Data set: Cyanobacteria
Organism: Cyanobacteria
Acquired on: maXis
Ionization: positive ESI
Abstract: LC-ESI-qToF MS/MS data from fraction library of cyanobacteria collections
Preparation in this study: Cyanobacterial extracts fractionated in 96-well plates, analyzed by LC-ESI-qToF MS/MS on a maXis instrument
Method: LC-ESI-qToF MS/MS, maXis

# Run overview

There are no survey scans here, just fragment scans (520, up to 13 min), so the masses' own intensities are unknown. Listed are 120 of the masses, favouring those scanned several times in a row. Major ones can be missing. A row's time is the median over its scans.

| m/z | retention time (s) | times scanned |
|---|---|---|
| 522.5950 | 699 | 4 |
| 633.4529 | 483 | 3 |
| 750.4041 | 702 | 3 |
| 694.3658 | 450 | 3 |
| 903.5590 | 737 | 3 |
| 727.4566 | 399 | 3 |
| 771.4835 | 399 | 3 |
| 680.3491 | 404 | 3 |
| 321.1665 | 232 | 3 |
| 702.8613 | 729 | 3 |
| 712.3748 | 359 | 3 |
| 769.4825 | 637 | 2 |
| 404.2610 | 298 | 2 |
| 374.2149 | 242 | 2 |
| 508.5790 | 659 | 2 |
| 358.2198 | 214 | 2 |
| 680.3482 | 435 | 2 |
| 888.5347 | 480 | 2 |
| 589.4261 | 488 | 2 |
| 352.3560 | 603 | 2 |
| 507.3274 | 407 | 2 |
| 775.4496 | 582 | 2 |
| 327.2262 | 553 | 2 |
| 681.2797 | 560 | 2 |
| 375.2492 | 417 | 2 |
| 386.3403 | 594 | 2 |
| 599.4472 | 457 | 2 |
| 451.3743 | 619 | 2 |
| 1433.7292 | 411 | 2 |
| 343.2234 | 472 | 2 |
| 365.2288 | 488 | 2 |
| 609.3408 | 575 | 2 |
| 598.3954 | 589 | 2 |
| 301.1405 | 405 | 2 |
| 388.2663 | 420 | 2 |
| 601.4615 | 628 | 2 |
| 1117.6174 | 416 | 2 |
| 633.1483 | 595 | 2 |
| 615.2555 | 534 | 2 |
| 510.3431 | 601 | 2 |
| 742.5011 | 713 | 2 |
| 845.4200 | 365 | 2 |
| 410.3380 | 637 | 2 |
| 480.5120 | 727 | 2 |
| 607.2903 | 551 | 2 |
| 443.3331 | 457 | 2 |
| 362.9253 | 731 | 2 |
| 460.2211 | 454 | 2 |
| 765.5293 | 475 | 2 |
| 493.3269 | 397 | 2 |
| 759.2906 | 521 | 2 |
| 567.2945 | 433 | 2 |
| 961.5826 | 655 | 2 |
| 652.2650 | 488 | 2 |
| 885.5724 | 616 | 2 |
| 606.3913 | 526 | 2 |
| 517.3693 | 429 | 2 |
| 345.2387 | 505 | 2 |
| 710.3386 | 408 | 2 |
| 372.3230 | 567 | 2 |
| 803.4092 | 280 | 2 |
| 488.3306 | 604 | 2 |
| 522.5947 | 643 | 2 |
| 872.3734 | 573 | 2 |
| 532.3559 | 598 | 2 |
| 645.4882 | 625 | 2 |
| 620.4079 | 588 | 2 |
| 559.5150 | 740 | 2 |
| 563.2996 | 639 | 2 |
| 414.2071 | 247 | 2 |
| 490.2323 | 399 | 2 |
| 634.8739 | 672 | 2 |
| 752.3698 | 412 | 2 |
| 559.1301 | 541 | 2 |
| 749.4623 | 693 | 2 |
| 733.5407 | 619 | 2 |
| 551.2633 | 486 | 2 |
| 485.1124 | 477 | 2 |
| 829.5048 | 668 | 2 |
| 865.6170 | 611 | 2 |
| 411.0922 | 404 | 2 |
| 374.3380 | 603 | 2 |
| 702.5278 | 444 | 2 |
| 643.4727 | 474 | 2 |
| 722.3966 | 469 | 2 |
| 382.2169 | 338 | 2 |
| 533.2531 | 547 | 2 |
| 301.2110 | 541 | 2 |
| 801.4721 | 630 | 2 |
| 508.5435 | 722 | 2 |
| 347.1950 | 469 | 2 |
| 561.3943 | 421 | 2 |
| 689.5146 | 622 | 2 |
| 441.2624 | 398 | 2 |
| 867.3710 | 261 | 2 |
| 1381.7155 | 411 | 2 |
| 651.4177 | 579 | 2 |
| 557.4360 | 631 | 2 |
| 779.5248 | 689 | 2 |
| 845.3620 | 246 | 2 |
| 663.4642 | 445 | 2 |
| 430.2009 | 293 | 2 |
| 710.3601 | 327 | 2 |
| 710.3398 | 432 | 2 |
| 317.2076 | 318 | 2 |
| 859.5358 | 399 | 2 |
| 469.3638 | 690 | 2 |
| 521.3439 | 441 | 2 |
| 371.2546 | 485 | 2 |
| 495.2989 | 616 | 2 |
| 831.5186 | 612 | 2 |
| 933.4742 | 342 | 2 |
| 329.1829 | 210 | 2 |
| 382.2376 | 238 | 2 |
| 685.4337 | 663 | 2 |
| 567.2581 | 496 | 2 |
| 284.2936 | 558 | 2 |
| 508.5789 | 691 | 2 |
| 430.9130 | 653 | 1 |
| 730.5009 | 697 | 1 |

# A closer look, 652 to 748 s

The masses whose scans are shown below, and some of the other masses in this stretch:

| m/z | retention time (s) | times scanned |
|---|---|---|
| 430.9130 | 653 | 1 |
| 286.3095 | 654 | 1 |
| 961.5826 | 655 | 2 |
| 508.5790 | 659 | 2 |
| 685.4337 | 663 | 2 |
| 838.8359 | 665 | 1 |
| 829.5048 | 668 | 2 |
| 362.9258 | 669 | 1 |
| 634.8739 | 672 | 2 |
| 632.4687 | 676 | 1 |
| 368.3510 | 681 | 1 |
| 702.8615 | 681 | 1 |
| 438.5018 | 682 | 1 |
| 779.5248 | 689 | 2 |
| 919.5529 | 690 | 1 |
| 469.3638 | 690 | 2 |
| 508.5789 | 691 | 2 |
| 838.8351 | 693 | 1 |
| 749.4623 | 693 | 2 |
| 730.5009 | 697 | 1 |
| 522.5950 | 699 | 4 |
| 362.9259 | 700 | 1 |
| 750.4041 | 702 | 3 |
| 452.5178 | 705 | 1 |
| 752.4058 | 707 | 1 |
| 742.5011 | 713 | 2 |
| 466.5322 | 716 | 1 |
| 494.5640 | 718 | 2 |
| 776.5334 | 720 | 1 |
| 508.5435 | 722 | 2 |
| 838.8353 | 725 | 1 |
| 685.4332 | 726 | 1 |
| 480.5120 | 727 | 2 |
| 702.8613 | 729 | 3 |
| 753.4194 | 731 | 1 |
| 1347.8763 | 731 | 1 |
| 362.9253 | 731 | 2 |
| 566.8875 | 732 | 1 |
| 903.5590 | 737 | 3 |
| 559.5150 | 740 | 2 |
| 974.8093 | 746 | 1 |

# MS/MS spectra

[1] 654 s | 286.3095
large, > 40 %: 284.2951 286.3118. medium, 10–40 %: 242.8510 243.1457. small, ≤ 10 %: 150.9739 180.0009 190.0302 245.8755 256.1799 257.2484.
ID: Ion formula C18H40NO+; adduct and structure open. A better scan would help confirm this.

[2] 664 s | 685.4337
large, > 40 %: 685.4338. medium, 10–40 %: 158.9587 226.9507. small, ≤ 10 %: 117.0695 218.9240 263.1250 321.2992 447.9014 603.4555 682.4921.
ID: Ion formula C42H63NaO4P+; adduct and structure open. Another ion of the same compound would help confirm this.

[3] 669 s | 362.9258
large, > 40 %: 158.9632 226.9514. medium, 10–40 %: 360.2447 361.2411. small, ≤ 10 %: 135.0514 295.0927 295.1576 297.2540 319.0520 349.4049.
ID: Likely salt cluster ion. A better scan would help confirm this. (p = 0.55)

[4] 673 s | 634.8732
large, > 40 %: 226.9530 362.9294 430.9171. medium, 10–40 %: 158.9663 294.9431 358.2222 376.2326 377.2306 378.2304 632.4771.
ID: Likely salt cluster ion. A better scan would help confirm this. (p = 0.78)

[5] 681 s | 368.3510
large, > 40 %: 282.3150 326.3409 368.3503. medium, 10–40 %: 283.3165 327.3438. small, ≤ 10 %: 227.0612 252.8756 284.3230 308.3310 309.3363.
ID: Best ion formula, uncertain: C23H46NO2+. (p = 0.79).
Annotated peaks: 282.3150 = C19H40N+ loss of C4H6O2; 308.3310 = C21H42N+ loss of C2H4O2; 326.3409 = C21H44NO+ loss of C2H2O; 368.3503 = C23H46NO2+ precursor

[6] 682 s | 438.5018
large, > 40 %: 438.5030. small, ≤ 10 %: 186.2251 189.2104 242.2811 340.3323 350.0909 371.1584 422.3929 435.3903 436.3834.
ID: Best ion formula, uncertain: C30H64N+. A better scan would help confirm this.

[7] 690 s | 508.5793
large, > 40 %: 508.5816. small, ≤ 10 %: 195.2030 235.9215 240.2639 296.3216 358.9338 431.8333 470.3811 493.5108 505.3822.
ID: Best ion formula, uncertain: C35H74N+. A better scan would help confirm this.

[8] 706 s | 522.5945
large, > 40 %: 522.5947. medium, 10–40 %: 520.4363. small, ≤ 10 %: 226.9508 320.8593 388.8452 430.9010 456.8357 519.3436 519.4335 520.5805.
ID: Best ion formula, uncertain: C36H76N+. A better scan would help confirm this.

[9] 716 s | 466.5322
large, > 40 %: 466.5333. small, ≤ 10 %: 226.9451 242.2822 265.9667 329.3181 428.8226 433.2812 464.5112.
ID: Best ion formula, uncertain: C32H68N+. A better scan would help confirm this.

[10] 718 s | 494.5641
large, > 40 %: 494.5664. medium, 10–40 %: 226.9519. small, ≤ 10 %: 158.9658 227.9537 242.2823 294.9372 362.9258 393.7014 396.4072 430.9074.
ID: Best ion formula, uncertain: C34H72N+. May be an in-source fragment.

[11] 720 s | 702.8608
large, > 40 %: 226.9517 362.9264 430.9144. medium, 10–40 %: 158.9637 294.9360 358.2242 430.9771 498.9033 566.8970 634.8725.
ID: Likely salt cluster ion. (p = 0.91)

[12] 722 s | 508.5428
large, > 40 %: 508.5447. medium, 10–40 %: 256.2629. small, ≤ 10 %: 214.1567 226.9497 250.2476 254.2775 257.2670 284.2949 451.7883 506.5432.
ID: Best ion formula, uncertain: C34H70NO+. A better scan would help confirm this.

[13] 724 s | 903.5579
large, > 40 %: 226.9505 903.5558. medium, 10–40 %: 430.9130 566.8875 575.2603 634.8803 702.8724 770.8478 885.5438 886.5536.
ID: Best ion formula, uncertain: C55H75N4O7+. A better scan would help confirm this. Much of the strong signal is not assigned to this ion.

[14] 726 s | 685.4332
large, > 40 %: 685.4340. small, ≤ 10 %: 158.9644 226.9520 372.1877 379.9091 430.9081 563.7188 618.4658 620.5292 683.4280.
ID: Best ion formula, uncertain: C42H63NaO4P+. Another ion of the same compound would help confirm this.

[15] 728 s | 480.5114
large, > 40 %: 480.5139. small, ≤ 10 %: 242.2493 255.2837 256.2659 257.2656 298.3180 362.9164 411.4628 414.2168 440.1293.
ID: Best ion formula, uncertain: C32H66NO+.

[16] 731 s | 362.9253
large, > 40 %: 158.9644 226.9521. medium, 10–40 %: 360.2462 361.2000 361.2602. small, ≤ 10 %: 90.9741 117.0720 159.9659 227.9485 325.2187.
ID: Likely salt cluster ion. (p = 0.80)

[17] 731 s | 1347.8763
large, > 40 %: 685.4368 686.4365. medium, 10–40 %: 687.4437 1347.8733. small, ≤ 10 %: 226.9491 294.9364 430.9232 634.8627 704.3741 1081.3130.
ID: Ion formula C84H126NaO8P2+; adduct and structure open. Another ion of the same compound would help confirm this. Much of the strong signal is not assigned to this ion.

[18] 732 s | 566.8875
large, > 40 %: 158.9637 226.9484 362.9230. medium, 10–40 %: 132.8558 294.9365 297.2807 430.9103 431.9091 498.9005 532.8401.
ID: Likely salt cluster ion. (p = 0.80)

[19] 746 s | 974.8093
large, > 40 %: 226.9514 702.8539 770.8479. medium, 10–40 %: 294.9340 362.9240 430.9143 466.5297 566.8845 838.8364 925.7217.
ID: Best ion formula, uncertain: C63H108NO6+. A better scan would help confirm this. Much of the strong signal is not assigned to this ion.

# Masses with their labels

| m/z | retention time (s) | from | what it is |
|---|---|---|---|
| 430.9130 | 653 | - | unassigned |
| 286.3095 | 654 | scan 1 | probably C18H40NO+ |
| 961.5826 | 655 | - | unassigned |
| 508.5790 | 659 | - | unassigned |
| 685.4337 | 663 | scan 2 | probably C42H63NaO4P+ |
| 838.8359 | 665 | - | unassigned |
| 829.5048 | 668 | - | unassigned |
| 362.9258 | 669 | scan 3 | probably a salt cluster ion |
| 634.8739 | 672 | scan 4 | probably a salt cluster ion |
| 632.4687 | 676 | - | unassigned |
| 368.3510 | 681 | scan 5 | tentatively C23H46NO2+ |
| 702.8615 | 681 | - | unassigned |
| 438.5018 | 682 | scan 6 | tentatively C30H64N+ |
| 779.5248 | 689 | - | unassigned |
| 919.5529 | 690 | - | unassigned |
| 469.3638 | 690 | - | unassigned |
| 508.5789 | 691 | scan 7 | tentatively C35H74N+ |
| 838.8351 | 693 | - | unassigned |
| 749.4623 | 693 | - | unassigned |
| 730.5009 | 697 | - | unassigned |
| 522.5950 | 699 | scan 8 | tentatively C36H76N+ |
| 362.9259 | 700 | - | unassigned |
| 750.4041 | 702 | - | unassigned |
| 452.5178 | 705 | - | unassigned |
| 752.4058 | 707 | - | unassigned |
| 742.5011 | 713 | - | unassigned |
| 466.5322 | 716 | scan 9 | tentatively C32H68N+ |
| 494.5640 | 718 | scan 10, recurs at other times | tentatively C34H72N+ (perhaps background, or a peak's tail) |
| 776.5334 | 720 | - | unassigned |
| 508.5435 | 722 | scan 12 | tentatively C34H70NO+ |
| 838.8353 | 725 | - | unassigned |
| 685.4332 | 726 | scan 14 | tentatively C42H63NaO4P+ |
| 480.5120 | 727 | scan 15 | tentatively C32H66NO+ |
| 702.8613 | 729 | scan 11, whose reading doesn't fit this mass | unassigned |
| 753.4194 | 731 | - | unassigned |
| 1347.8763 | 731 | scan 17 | probably C84H126NaO8P2+ (the spectrum may be mixed) |
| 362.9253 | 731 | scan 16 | probably a salt cluster ion |
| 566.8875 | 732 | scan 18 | probably a salt cluster ion |
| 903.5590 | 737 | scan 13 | tentatively C55H75N4O7+ (the spectrum may be mixed) |
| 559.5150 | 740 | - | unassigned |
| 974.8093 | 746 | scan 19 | tentatively C63H108NO6+ (the spectrum may be mixed) |